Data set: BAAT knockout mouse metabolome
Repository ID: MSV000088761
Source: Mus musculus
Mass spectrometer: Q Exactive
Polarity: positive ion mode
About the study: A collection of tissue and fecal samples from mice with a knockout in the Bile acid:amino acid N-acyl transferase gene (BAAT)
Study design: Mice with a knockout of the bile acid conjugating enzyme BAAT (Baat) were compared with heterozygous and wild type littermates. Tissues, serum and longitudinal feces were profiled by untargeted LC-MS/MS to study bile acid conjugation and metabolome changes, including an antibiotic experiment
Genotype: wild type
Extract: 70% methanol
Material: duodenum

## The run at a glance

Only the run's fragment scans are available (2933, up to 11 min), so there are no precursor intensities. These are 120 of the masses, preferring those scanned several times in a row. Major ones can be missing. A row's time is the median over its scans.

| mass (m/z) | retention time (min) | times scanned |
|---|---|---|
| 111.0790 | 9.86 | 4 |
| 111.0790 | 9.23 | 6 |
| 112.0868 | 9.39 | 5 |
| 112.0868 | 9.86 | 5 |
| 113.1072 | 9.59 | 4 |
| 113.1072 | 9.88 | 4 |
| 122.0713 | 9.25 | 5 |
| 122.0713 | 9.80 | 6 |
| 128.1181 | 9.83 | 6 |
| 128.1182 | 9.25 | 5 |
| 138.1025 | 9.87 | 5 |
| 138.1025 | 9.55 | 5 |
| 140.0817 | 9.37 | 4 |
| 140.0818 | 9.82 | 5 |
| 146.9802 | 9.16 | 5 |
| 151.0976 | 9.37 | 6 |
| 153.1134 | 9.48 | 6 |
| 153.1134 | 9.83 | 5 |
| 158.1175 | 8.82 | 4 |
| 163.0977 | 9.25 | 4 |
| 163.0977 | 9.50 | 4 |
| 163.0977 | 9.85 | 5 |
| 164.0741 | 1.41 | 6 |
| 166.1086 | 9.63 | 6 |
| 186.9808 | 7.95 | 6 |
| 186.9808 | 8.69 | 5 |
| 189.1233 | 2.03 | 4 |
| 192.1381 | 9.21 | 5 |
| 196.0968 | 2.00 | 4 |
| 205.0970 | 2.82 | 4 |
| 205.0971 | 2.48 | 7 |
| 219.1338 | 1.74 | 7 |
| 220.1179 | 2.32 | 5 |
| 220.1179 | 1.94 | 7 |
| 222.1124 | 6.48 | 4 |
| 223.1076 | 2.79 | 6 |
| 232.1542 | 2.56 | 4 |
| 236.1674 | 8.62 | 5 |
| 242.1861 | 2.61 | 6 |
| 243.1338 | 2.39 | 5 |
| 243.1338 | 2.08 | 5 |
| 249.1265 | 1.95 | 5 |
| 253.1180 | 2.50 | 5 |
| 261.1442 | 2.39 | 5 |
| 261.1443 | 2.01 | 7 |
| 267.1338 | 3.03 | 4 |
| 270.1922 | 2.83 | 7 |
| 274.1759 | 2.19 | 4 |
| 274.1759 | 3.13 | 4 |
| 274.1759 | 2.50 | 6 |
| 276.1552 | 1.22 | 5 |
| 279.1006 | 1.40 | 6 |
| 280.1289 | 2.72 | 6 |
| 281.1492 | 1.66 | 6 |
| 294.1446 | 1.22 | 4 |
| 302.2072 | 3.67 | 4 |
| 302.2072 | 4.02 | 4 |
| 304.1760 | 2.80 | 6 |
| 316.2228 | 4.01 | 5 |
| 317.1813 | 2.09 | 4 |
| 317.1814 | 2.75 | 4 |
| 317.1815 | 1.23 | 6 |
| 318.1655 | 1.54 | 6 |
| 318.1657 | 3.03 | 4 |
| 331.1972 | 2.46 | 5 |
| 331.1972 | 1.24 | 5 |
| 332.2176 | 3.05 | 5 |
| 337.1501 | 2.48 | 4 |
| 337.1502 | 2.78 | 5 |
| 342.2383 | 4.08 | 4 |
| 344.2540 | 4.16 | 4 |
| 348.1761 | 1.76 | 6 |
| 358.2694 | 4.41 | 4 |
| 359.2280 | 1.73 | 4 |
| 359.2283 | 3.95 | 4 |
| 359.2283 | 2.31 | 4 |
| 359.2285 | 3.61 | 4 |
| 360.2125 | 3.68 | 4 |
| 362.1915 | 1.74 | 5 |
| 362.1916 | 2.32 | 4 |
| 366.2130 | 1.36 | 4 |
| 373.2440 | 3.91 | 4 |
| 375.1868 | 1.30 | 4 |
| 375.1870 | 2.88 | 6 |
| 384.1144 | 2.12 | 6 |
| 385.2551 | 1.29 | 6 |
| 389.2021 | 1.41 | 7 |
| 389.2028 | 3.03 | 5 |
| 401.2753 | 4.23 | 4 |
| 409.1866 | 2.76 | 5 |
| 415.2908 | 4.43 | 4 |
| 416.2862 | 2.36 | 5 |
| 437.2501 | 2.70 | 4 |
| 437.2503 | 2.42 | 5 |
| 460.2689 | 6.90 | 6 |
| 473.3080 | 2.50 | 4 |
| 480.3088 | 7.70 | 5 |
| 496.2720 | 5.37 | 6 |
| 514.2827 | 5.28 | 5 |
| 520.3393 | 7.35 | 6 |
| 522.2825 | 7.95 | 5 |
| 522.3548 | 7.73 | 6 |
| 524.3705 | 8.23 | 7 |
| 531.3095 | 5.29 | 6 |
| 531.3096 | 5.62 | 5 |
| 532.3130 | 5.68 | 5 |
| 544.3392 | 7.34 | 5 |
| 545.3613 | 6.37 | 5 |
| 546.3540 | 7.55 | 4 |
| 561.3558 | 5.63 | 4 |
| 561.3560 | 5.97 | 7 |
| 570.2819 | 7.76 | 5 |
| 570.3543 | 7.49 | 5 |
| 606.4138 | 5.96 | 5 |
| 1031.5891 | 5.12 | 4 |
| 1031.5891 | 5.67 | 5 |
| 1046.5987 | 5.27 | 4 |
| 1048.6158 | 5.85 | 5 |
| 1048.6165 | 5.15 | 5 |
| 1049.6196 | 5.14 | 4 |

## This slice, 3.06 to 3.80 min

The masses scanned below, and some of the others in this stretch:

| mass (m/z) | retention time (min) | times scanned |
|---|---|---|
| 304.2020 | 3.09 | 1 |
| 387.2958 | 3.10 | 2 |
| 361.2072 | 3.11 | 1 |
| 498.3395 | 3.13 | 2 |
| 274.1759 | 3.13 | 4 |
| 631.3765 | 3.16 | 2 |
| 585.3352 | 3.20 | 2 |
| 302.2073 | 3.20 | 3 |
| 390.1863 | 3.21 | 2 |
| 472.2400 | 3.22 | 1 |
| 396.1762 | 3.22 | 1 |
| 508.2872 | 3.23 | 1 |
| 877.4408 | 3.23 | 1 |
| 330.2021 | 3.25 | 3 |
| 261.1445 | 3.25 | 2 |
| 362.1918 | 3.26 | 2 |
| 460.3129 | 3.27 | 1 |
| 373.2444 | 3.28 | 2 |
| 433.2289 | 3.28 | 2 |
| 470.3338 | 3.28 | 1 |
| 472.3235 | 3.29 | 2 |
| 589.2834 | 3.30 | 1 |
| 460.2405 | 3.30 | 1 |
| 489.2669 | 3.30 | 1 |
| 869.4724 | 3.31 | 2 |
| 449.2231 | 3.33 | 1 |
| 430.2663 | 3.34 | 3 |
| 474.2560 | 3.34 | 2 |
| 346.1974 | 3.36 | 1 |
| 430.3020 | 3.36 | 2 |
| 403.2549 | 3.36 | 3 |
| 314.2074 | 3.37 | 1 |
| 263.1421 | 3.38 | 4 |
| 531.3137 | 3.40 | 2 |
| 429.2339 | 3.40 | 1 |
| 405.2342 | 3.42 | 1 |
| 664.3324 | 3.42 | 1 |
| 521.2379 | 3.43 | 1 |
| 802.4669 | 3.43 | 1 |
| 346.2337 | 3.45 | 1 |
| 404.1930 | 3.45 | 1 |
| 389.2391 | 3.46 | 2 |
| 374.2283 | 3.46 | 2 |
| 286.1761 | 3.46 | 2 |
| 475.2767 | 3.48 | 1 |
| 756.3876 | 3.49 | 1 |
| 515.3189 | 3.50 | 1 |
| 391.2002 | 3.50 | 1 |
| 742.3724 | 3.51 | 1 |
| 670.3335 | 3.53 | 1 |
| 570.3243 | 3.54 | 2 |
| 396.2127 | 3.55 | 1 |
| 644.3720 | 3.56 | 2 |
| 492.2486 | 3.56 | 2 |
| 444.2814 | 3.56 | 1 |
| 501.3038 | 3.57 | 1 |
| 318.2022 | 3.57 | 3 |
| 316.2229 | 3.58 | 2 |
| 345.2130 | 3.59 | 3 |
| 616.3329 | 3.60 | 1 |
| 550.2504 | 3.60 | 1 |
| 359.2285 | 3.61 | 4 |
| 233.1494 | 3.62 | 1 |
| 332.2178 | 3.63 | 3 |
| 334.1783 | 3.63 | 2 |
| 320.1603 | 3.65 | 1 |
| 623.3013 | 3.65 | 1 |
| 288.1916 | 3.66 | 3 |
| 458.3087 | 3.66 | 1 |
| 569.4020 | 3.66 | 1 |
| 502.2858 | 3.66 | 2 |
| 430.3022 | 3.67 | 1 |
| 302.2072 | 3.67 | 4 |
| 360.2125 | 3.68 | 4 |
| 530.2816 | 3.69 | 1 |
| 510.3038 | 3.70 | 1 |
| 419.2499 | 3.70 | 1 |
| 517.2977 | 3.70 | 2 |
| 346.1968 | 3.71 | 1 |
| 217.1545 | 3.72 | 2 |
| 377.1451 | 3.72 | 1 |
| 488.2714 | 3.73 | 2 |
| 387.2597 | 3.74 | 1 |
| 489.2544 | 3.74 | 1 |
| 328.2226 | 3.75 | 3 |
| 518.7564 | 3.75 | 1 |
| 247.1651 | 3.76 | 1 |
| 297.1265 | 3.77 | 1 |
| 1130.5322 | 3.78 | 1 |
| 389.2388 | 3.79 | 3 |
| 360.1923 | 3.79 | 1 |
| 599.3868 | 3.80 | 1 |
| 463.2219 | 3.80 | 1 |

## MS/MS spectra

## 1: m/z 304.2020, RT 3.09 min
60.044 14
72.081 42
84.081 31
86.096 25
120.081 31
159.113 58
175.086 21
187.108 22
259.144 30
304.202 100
Mass differences fit C2H7N to 259.144. By mass alone: 159.113 C7H15N2O2+, 120.081 C8H10N+, 86.096 C5H12N+, 84.081 C5H10N+, 72.081 C4H10N+, 60.044 C2H6NO+. Formula candidates: C17H26N3O2+, score 0.50. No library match.

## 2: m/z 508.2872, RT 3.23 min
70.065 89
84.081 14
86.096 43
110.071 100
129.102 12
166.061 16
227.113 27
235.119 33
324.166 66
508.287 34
Ion C23H38N7O6+, likely [M+H]+ of C23H37N7O6; structure open.
Chance of each structure for C23H37N7O6 [M+H]+:
  CC(C)CC(NC(=O)C(C)N)C(=O)N1CCCC1C(=O)NC(Cc1c[nH]cn1)C(=O)NC(C)C(=O)O 28%
  CCC(C)C(NC(=O)C(C)N)C(=O)N1CCCC1C(=O)NC(Cc1cnc[nH]1)C(=O)NC(C)C(=O)O (in silico) 8%
  not listed 64%
Fragment ions:
  508.287 precursor
  324.166 C14H22N5O4+ loss of C9H16N2O2
  235.119 C11H15N4O2+
  227.113 C9H15N4O3+
  166.061 C7H8N3O2+
  129.102 C6H13N2O+
  110.071 C5H8N3+
  86.096 C5H12N+
  84.081 C5H10N+
  70.065 C4H8N+

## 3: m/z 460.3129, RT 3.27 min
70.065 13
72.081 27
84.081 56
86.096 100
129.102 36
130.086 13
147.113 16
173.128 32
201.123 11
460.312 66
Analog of isoleucylisoleucyllysine (CCC(C)C(N)C(=O)NC(C(=O)NC(CCCCN)C(=O)O)C(C)CC); mass difference +87.0320, +C3H5NO2. So [M+H]+ of C21H41N5O6. Treat the relationship as a lead only.
Fragment ions:
  460.312 precursor
  173.128 C8H17N2O2+
  147.113 C6H15N2O2+
  130.086 C6H12NO2+
  129.102 C6H13N2O+
  86.096 C5H12N+
  84.081 C5H10N+
  72.081 C4H10N+
  70.065 C4H8N+

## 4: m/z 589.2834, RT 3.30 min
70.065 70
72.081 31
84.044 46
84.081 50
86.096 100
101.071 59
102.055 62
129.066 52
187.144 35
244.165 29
Ion C24H41N6O11+, likely [M+H]+ of C24H40N6O11; structure open. This scan alone may not settle the call.
Fragment ions:
  244.165 C11H22N3O3+
  187.144 C9H19N2O2+
  129.066 C5H9N2O2+
  102.055 C4H8NO2+
  101.071 C4H9N2O+
  86.096 C5H12N+
  84.081 C5H10N+
  84.044 C4H6NO+
  72.081 C4H10N+
  70.065 C4H8N+

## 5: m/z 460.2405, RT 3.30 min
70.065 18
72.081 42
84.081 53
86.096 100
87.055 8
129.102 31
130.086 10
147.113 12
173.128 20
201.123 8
Ion C19H34N5O8+, likely [M+H]+ of C19H33N5O8; structure open. This scan alone may not settle the call.
Fragment ions:
  201.123 C9H17N2O3+
  173.128 C8H17N2O2+
  147.113 C6H15N2O2+
  130.086 C6H12NO2+
  129.102 C6H13N2O+
  87.055 C3H7N2O+
  86.096 C5H12N+
  84.081 C5H10N+
  72.081 C4H10N+
  70.065 C4H8N+

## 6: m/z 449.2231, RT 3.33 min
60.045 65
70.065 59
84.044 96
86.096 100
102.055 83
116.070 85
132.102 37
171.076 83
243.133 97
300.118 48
Ion C18H33N4O9+, likely [M+H]+ of C18H32N4O9; structure open.
Chance of each structure for C18H32N4O9 [M+H]+:
  CC(C)CC(NC(=O)C(CCC(=O)O)NC(=O)C(NC(=O)C(N)CO)C(C)O)C(=O)O (in silico) 12%
  CCC(C)C(NC(=O)C(CCC(=O)O)NC(=O)C(NC(=O)C(N)CO)C(C)O)C(=O)O (in silico) 3%
  not listed 85%
Fragment ions:
  300.118 C12H18N3O6+ loss of C6H15NO3
  243.133 C11H19N2O4+
  171.076 C7H11N2O3+
  132.102 C6H14NO2+
  116.070 C5H10NO2+
  102.055 C4H8NO2+
  86.096 C5H12N+
  84.044 C4H6NO+
  70.065 C4H8N+
  60.045 C2H6NO+

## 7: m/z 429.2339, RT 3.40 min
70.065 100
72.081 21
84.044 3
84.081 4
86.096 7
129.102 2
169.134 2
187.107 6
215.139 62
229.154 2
Ion C19H33N4O7+, likely [M+H]+ of C19H32N4O7; structure open.
Chance of each structure for C19H32N4O7 [M+H]+:
  CC(C)C(N)C(=O)NC(CC(=O)O)C(=O)N1CCCC1C(=O)NC(C(=O)O)C(C)C (in silico) 22%
  not listed 78%
Fragment ions:
  215.139 C10H19N2O3+
  187.107 C8H15N2O3+
  86.096 C5H12N+
  84.081 C5H10N+
  72.081 C4H10N+
  70.065 C4H8N+

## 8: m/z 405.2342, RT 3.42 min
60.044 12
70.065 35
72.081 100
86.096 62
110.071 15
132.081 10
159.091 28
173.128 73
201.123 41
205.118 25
Ion C17H33N4O7+, likely [M+H]+ of C17H32N4O7; structure open.
Chance of each structure for C17H32N4O7 [M+H]+:
  CC(C)CC(NC(=O)C(N)CO)C(=O)NC(C(=O)NC(CO)C(=O)O)C(C)C (in silico) 11%
  not listed 89%
Fragment ions:
  205.118 C8H17N2O4+
  201.123 C9H17N2O3+
  173.128 C8H17N2O2+
  159.091 C10H11N2+
  132.081 C9H10N+
  110.071 C5H8N3+
  86.096 C5H12N+
  72.081 C4H10N+
  70.065 C4H8N+
  60.044 C2H6NO+

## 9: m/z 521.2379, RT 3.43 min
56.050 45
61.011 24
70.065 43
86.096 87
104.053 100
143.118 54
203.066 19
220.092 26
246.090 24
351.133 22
Ion C20H37N6O8S+, likely [M+H]+ of C20H36N6O8S; structure open.
Fragment ions:
  351.133 C12H23N4O6S+ loss of C8H14N2O2
  220.092 C7H14N3O5+
  203.066 C7H11N2O5+
  143.118 C7H15N2O+
  104.053 C4H10NS+
  86.096 C5H12N+
  70.065 C4H8N+
  61.011 C2H5S+
  56.050 C3H6N+

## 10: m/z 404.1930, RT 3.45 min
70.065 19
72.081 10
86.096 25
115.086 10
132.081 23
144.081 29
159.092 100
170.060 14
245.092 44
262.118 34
Ion C19H26N5O5+, likely [M+H]+ of C19H25N5O5; structure open. Class: Polypeptides.
Chance of each structure for C19H25N5O5 [M+H]+:
  CC(N)C(=O)NC(C)C(=O)NC(Cc1c[nH]c2ccccc12)C(=O)NCC(=O)O (in silico) 22%
  not listed 78%
Fragment ions:
  262.118 C13H16N3O3+ loss of C6H10N2O2
  245.092 C13H13N2O3+ loss of C6H13N3O2
  170.060 C11H8NO+
  159.092 C10H11N2+
  144.081 C10H10N+
  132.081 C9H10N+
  115.086 C5H11N2O+
  86.096 C5H12N+
  72.081 C4H10N+
  70.065 C4H8N+

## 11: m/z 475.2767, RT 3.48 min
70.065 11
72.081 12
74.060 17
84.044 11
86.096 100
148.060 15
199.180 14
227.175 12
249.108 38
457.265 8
Ion C21H39N4O8+, likely [M+H]+ of C21H38N4O8; structure open.
Chance of each structure for C21H38N4O8 [M+H]+:
  CCC(C)C(N)C(=O)NC(CC(C)C)C(=O)NC(C(=O)NC(CCC(=O)O)C(=O)O)C(C)O 14%
  CCC(C)C(N)C(=O)NC(C(=O)NC(C(=O)NC(CCC(=O)O)C(=O)O)C(C)O)C(C)CC (in silico) 8%
  CCC(C)C(NC(=O)C(N)CC(C)C)C(=O)NC(C(=O)NC(CCC(=O)O)C(=O)O)C(C)O (in silico) 3%
  not listed 75%
Fragment ions:
  457.265 C21H37N4O7+ loss of H2O
  249.108 C9H17N2O6+
  227.175 C12H23N2O2+
  199.180 C11H23N2O+
  148.060 C5H10NO4+
  86.096 C5H12N+
  84.044 C4H6NO+
  74.060 C3H8NO+
  72.081 C4H10N+
  70.065 C4H8N+

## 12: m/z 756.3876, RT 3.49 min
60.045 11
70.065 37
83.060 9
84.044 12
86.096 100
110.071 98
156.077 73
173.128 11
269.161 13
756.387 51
Ion C32H54N9O12+, likely [M+H]+ of C32H53N9O12; structure open. Class: Polypeptides.
Fragment ions:
  756.387 precursor
  269.161 C12H21N4O3+
  173.128 C8H17N2O2+
  156.077 C6H10N3O2+
  110.071 C5H8N3+
  86.096 C5H12N+
  84.044 C4H6NO+
  83.060 C4H7N2+
  70.065 C4H8N+
  60.045 C2H6NO+

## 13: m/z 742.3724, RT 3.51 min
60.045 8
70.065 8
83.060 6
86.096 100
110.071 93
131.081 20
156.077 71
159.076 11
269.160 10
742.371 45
Ion C31H52N9O12+, likely [M+H]+ of C31H51N9O12; structure open. Class: Polypeptides.
Fragment ions:
  742.371 precursor
  269.160 C12H21N4O3+
  159.076 C6H11N2O3+
  156.077 C6H10N3O2+
  131.081 C5H11N2O2+
  110.071 C5H8N3+
  86.096 C5H12N+
  83.060 C4H7N2+
  70.065 C4H8N+
  60.045 C2H6NO+

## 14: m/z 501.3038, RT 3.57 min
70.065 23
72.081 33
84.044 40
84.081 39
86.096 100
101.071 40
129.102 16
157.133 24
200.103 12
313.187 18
Ion C22H41N6O7+, likely [M+H]+ of C22H40N6O7; structure open.
Chance of each structure for C22H40N6O7 [M+H]+:
  CCC(C)C(NC(=O)C(C)N)C(=O)NC(CCC(N)=O)C(=O)NC(C)C(=O)NC(C(=O)O)C(C)C 16%
  CC(C)CC(NC(=O)C(C)N)C(=O)NC(CCC(N)=O)C(=O)NC(C)C(=O)NC(C(=O)O)C(C)C (in silico) 6%
  not listed 78%
Fragment ions:
  313.187 C14H25N4O4+ loss of C8H16N2O3
  200.103 C8H14N3O3+
  157.133 C8H17N2O+
  129.102 C6H13N2O+
  101.071 C4H9N2O+
  86.096 C5H12N+
  84.081 C5H10N+
  84.044 C4H6NO+
  72.081 C4H10N+
  70.065 C4H8N+

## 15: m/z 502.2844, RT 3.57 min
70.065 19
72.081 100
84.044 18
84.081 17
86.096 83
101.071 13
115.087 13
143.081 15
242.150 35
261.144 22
Tentative composition C22H40N5O8+.
Fragment ions:
  261.144 C11H21N2O5+
  242.150 C11H20N3O3+
  143.081 C6H11N2O2+
  115.087 C5H11N2O+
  101.071 C4H9N2O+
  86.096 C5H12N+
  84.081 C5H10N+
  84.044 C4H6NO+
  72.081 C4H10N+
  70.065 C4H8N+

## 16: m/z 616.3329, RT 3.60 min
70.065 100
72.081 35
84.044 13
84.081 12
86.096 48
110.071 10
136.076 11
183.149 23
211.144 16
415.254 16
By mass alone: 136.076 C8H10NO+, 110.071 C5H8N3+, 86.096 C5H12N+, 84.081 C5H10N+, 84.044 C4H6NO+, 72.081 C4H10N+, 70.065 C4H8N+. Formula candidates: C31H46N5O8+, score 0.20. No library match.

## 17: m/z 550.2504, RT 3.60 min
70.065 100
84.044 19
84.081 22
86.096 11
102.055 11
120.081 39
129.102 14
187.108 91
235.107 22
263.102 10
Ion C25H36N5O9+, likely [M+H]+ of C25H35N5O9; structure open.
Chance of each structure for C25H35N5O9 [M+H]+:
  CC(NC(=O)C1CCCN1C(=O)C(NC(=O)C(Cc1ccccc1)NC(=O)C(N)CC(=O)O)C(C)O)C(=O)O (in silico) 19%
  not listed 81%
Fragment ions:
  263.102 C13H15N2O4+
  235.107 C12H15N2O3+
  187.108 C8H15N2O3+
  129.102 C6H13N2O+
  120.081 C8H10N+
  102.055 C4H8NO2+
  86.096 C5H12N+
  84.081 C5H10N+
  84.044 C4H6NO+
  70.065 C4H8N+

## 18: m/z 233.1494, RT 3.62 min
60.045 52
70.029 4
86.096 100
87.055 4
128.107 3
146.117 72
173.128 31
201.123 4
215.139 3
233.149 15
The ion is C10H21N2O4+. Possibly formed in the source.
Fragment ions:
  233.149 precursor
  173.128 C8H17N2O2+ loss of C2H4O2
  146.117 C7H16NO2+ loss of C3H5NO2
  86.096 C5H12N+ loss of C5H9NO4
  60.045 C2H6NO+ loss of C8H15NO3

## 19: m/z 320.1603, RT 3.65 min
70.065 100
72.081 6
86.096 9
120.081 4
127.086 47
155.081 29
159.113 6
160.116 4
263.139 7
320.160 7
The ion is C16H22N3O4+.
Fragment ions:
  320.160 precursor
  263.139 C14H19N2O3+ loss of C2H3NO
  159.113 C7H15N2O2+ loss of C9H7NO2
  155.081 C7H11N2O2+ loss of C9H11NO2
  127.086 C6H11N2O+ loss of C10H11NO3
  86.096 C5H12N+
  72.081 C4H10N+
  70.065 C4H8N+

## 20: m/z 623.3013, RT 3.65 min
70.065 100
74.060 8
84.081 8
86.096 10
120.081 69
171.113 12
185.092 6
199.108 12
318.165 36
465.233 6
Ion C28H43N6O10+, likely [M+H]+ of C28H42N6O10; structure open.
Fragment ions:
  465.233 C22H33N4O7+ loss of C6H10N2O3
  318.165 C13H24N3O6+
  199.108 C9H15N2O3+
  185.092 C8H13N2O3+
  171.113 C8H15N2O2+
  120.081 C8H10N+
  86.096 C5H12N+
  84.081 C5H10N+
  74.060 C3H8NO+
  70.065 C4H8N+

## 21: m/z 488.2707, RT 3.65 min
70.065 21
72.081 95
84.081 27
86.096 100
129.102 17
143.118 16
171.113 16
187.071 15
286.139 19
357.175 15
Ion C21H38N5O8+, likely [M+H]+ of C21H37N5O8; structure open.
Fragment ions:
  286.139 C12H20N3O5+
  187.071 C7H11N2O4+
  171.113 C8H15N2O2+
  143.118 C7H15N2O+
  129.102 C6H13N2O+
  86.096 C5H12N+
  84.081 C5H10N+
  72.081 C4H10N+
  70.065 C4H8N+

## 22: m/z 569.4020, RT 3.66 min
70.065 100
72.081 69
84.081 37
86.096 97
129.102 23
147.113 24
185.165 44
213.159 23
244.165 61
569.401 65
Ion C28H53N6O6+, likely [M+H]+ of C28H52N6O6; structure open.
Fragment ions:
  569.401 precursor
  244.165 C11H22N3O3+
  213.159 C11H21N2O2+
  185.165 C10H21N2O+
  147.113 C6H15N2O2+
  129.102 C6H13N2O+
  86.096 C5H12N+
  84.081 C5H10N+
  72.081 C4H10N+
  70.065 C4H8N+

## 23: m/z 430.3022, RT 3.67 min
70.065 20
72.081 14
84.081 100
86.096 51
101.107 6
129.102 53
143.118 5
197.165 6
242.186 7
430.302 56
Level 3: related to the [M+H]+ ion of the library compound, CC(C)CC(N)C(=O)NC(CO)C(=O)NC(CCCCN)C(=O)NC(CC(C)C)C(N)=O, with -CH3N (-29.0265 Da). That gives C20H39N5O5 ([M+H]+). The formula is firmer than the structure.
Fragment ions:
  430.302 precursor
  197.165 C11H21N2O+
  129.102 C6H13N2O+
  101.107 C5H13N2+
  86.096 C5H12N+
  84.081 C5H10N+
  72.081 C4H10N+

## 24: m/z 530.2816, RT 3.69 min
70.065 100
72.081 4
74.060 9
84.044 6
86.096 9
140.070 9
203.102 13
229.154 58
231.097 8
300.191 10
Ion C23H40N5O9+, likely [M+H]+ of C23H39N5O9; structure open.
Fragment ions:
  300.191 C14H26N3O4+
  231.097 C9H15N2O5+
  229.154 C11H21N2O3+
  203.102 C8H15N2O4+
  140.070 C7H10NO2+
  86.096 C5H12N+
  84.044 C4H6NO+
  74.060 C3H8NO+
  72.081 C4H10N+
  70.065 C4H8N+

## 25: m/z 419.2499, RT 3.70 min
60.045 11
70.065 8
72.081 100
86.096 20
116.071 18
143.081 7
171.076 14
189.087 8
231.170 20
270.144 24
Ion C18H35N4O7+, likely [M+H]+ of C18H34N4O7; structure open.
Chance of each structure for C18H34N4O7 [M+H]+:
  CC(C)CC(NC(=O)C(NC(=O)C(NC(=O)C(N)CO)C(C)O)C(C)C)C(=O)O 22%
  CCC(C)C(NC(=O)C(NC(=O)C(NC(=O)C(N)CO)C(C)O)C(C)C)C(=O)O (in silico) 3%
  not listed 75%
Fragment ions:
  270.144 C12H20N3O4+ loss of C6H15NO3
  231.170 C11H23N2O3+ loss of C7H12N2O4
  189.087 C7H13N2O4+
  171.076 C7H11N2O3+
  143.081 C6H11N2O2+
  116.071 C5H10NO2+
  86.096 C5H12N+
  72.081 C4H10N+
  70.065 C4H8N+
  60.045 C2H6NO+

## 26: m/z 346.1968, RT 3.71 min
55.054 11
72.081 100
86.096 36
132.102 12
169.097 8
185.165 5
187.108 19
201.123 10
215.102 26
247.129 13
Ion C15H28N3O6+, likely [M+H]+ of C15H27N3O6; structure open.
Chance of each structure for C15H27N3O6 [M+H]+:
  Val-Asp-Ile, CCC(C)C(NC(=O)C(CC(=O)O)NC(=O)C(N)C(C)C)C(=O)O 9%
  Val-Asp-Leu, CC(C)CC(NC(=O)C(CC(=O)O)NC(=O)C(N)C(C)C)C(=O)O 7%
  not listed 84%
Fragment ions:
  247.129 C10H19N2O5+ loss of C5H9NO
  215.102 C9H15N2O4+ loss of C6H13NO2
  201.123 C9H17N2O3+ loss of C6H11NO3
  187.108 C8H15N2O3+ loss of C7H13NO3
  185.165 C10H21N2O+ loss of C5H7NO5
  169.097 C8H13N2O2+ loss of C7H15NO4
  132.102 C6H14NO2+
  86.096 C5H12N+
  72.081 C4H10N+
  55.054 C4H7+

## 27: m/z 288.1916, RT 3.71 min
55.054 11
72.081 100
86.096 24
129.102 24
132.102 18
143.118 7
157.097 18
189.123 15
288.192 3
Ion C13H26N3O4+, likely [M+H]+ of C13H25N3O4; structure open.
Chance of each structure for C13H25N3O4 [M+H]+:
  Val-Gly-Ile, CCC(C)C(NC(=O)CNC(=O)C(N)C(C)C)C(=O)O 36%
  Val-Gly-Leu, CC(C)CC(NC(=O)CNC(=O)C(N)C(C)C)C(=O)O 9%
  not listed 55%
Fragment ions:
  288.192 precursor
  189.123 C8H17N2O3+ loss of C5H9NO
  157.097 C7H13N2O2+ loss of C6H13NO2
  143.118 C7H15N2O+ loss of C6H11NO3
  132.102 C6H14NO2+ loss of C7H12N2O2
  129.102 C6H13N2O+ loss of C7H13NO3
  86.096 C5H12N+
  72.081 C4H10N+
  55.054 C4H7+

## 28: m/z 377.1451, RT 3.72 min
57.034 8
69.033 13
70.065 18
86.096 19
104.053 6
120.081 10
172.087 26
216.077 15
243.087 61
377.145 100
C17H20N4O6, [M+H]+: Riboflavin or an isomer (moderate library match). Cc1cc2nc3c(=O)[nH]c(=O)nc-3n(CC(O)C(O)C(O)CO)c2cc1C.
Fragment ions:
  377.145 precursor
  243.087 C12H11N4O2+ loss of C5H10O4
  216.077 C11H10N3O2+ loss of C6H11NO4
  172.087 C10H10N3+
  69.033 C4H5O+
  57.034 C3H5O+

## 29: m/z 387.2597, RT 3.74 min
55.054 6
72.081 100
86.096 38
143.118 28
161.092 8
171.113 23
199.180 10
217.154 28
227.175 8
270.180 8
Ion C18H35N4O5+, likely [M+H]+ of C18H34N4O5; structure open.
Fragment ions:
  270.180 C13H24N3O3+ loss of C5H11NO2
  227.175 C12H23N2O2+ loss of C6H12N2O3
  217.154 C10H21N2O3+ loss of C8H14N2O2
  199.180 C11H23N2O+ loss of C7H12N2O4
  171.113 C8H15N2O2+
  161.092 C6H13N2O3+
  143.118 C7H15N2O+
  86.096 C5H12N+
  72.081 C4H10N+
  55.054 C4H7+

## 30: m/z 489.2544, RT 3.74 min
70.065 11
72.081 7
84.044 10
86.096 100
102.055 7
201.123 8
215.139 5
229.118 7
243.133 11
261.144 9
Ion C21H37N4O9+, likely [M+H]+ of C21H36N4O9; structure open.
Fragment ions:
  261.144 C11H21N2O5+
  243.133 C11H19N2O4+
  229.118 C10H17N2O4+
  215.139 C10H19N2O3+
  201.123 C9H17N2O3+
  102.055 C4H8NO2+
  86.096 C5H12N+
  84.044 C4H6NO+
  72.081 C4H10N+
  70.065 C4H8N+

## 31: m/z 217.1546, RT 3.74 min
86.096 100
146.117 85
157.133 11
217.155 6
Ion C10H21N2O3+, likely [M+H]+ of C10H20N2O3; structure open.
Fragment ions:
  217.155 precursor
  157.133 C8H17N2O+ loss of C2H4O2
  146.117 C7H16NO2+ loss of C3H5NO
  86.096 C5H12N+ loss of C5H9NO3

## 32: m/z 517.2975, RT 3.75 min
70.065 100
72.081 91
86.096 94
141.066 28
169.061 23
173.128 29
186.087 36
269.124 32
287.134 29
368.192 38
Ion C22H41N6O8+, likely [M+H]+ of C22H40N6O8; structure open.
Fragment ions:
  368.192 C16H26N5O5+ loss of C6H15NO3
  287.134 C11H19N4O5+
  269.124 C11H17N4O4+
  186.087 C7H12N3O3+
  173.128 C8H17N2O2+
  169.061 C7H9N2O3+
  141.066 C6H9N2O2+
  86.096 C5H12N+
  72.081 C4H10N+
  70.065 C4H8N+

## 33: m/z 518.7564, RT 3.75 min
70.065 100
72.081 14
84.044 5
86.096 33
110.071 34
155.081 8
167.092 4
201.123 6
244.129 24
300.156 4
By mass alone: 155.081 C7H11N2O2+, 110.071 C5H8N3+, 86.096 C5H12N+, 84.044 C4H6NO+, 72.081 C4H10N+, 70.065 C4H8N+. No formula scored well. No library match.

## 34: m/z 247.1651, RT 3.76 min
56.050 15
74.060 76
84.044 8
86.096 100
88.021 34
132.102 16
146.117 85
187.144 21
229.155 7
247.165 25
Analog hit: Thr-Ile | CCC(C)C(NC(=O)C(N)C(C)O)C(=O)O | [M+H]+ | delta +14.0157 | +CH2. That gives C11H22N2O4 ([M+H]+). Treat the relationship as a lead only.
Fragment ions:
  247.165 precursor
  229.155 C11H21N2O3+ loss of H2O
  187.144 C9H19N2O2+ loss of C2H4O2
  146.117 C7H16NO2+ loss of C4H7NO2
  132.102 C6H14NO2+ loss of C5H9NO2
  86.096 C5H12N+ loss of C6H11NO4
  84.044 C4H6NO+ loss of C7H17NO3
  74.060 C3H8NO+ loss of C8H15NO3
  56.050 C3H6N+ loss of C8H17NO4

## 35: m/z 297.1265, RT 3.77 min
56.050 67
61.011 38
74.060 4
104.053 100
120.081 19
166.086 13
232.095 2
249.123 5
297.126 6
[M+H]+ of H-Met-Phe-OH (C14H20N2O3S); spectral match. CSCCC(N)C(=O)NC(Cc1ccccc1)C(=O)O.
Fragment ions:
  297.126 precursor
  249.123 C13H17N2O3+ loss of CH4S
  166.086 C9H12NO2+ loss of C5H9NOS
  120.081 C8H10N+ phenylalanine immonium
  104.053 C4H10NS+ loss of C10H11NO3
  74.060 C3H8NO+
  61.011 C2H5S+
  56.050 C3H6N+

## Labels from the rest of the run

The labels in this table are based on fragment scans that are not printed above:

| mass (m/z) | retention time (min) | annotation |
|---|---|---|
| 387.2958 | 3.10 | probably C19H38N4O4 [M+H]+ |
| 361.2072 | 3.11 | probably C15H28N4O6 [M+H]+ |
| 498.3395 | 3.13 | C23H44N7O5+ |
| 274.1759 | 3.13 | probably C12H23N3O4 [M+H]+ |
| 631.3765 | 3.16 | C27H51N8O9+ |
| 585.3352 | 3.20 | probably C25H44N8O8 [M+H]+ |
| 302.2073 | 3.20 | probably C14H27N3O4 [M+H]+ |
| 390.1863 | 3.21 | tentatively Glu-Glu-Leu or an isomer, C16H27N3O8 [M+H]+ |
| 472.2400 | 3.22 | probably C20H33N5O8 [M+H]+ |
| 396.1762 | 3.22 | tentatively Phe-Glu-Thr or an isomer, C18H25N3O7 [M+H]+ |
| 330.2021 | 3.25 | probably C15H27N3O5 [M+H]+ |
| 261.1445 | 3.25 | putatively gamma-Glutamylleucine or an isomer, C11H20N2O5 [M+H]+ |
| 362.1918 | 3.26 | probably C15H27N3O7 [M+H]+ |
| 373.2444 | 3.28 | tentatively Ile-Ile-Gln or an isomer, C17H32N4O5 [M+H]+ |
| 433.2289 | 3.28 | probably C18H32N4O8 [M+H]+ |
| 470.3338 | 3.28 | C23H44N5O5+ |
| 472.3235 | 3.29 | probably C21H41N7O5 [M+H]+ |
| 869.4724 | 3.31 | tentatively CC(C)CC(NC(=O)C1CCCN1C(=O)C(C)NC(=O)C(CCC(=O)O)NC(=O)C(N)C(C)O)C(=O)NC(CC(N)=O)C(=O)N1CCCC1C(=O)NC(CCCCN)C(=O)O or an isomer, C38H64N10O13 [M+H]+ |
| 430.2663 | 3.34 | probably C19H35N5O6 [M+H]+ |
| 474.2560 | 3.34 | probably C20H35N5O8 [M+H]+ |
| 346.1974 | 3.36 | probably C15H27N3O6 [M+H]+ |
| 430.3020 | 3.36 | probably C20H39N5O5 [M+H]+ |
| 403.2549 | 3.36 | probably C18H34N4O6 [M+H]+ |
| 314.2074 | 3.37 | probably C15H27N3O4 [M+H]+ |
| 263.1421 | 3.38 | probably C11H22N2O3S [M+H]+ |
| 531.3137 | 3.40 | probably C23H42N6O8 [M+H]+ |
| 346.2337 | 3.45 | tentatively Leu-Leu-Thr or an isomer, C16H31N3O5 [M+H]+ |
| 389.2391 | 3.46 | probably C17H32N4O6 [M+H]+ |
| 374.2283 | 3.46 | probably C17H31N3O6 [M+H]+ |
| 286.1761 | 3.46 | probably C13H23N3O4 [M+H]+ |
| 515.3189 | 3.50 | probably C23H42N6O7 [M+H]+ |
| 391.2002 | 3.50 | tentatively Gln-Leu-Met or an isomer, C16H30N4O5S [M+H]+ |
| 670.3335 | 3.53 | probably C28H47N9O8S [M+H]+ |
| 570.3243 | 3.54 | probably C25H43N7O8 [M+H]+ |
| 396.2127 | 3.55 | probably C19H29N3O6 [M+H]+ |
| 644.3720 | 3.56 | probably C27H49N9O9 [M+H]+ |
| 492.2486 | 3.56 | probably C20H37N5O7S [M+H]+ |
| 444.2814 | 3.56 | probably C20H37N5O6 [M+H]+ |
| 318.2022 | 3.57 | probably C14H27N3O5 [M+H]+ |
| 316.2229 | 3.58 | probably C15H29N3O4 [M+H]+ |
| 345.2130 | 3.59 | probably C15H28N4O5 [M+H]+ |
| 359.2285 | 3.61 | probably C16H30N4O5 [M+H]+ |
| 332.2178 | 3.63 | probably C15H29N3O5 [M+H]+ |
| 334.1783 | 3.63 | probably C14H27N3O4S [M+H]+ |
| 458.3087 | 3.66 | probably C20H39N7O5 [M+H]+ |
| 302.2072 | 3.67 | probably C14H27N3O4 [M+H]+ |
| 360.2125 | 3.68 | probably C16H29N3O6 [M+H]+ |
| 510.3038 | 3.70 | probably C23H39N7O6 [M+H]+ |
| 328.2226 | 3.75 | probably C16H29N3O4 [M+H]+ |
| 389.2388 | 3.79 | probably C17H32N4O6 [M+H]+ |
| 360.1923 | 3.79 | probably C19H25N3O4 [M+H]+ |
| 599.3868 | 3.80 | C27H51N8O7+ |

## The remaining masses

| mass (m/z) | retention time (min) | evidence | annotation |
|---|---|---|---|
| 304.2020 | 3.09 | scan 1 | not assigned |
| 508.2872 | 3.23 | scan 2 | probably C23H37N7O6 [M+H]+ |
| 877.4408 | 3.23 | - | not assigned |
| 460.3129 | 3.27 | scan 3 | probably C21H41N5O6 [M+H]+ |
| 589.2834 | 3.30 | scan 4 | probably C24H40N6O11 [M+H]+ |
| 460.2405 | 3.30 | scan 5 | probably C19H33N5O8 [M+H]+ |
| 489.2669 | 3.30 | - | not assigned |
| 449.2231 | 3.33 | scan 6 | probably C18H32N4O9 [M+H]+ |
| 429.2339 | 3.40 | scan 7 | probably C19H32N4O7 [M+H]+ |
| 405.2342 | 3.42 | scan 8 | probably C17H32N4O7 [M+H]+ |
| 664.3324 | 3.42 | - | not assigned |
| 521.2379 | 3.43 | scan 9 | probably C20H36N6O8S [M+H]+ |
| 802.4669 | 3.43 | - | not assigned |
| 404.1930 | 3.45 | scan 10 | probably C19H25N5O5 [M+H]+ |
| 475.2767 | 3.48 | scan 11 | probably C21H38N4O8 [M+H]+ |
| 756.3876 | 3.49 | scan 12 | probably C32H53N9O12 [M+H]+ |
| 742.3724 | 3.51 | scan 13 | probably C31H51N9O12 [M+H]+ |
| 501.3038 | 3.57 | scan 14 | probably C22H40N6O7 [M+H]+ |
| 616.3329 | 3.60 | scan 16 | not assigned |
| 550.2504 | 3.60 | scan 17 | probably C25H35N5O9 [M+H]+ |
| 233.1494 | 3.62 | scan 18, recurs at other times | C10H21N2O4+ (perhaps background, or a peak's tail) |
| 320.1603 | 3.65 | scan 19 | C16H22N3O4+ |
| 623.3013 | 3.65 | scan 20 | probably C28H42N6O10 [M+H]+ |
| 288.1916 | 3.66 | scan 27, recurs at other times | probably C13H25N3O4 [M+H]+ (perhaps background, or a peak's tail) |
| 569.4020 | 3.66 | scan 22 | probably C28H52N6O6 [M+H]+ |
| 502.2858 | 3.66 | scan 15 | tentatively C22H40N5O8+ |
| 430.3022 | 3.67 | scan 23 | probably C20H39N5O5 [M+H]+ |
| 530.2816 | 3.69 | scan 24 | probably C23H39N5O9 [M+H]+ |
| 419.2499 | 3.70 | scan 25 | probably C18H34N4O7 [M+H]+ |
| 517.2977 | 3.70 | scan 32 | probably C22H40N6O8 [M+H]+ |
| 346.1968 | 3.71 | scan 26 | probably C15H27N3O6 [M+H]+ |
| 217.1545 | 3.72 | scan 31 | probably C10H20N2O3 [M+H]+ |
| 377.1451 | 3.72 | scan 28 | tentatively Riboflavin or an isomer, C17H20N4O6 [M+H]+ |
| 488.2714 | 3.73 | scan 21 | probably C21H37N5O8 [M+H]+ |
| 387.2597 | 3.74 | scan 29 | probably C18H34N4O5 [M+H]+ |
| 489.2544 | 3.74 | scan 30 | probably C21H36N4O9 [M+H]+ |
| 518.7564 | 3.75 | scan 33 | not assigned |
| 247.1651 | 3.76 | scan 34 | probably C11H22N2O4 [M+H]+ |
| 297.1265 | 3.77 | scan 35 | putatively H-Met-Phe-OH, C14H20N2O3S [M+H]+ |
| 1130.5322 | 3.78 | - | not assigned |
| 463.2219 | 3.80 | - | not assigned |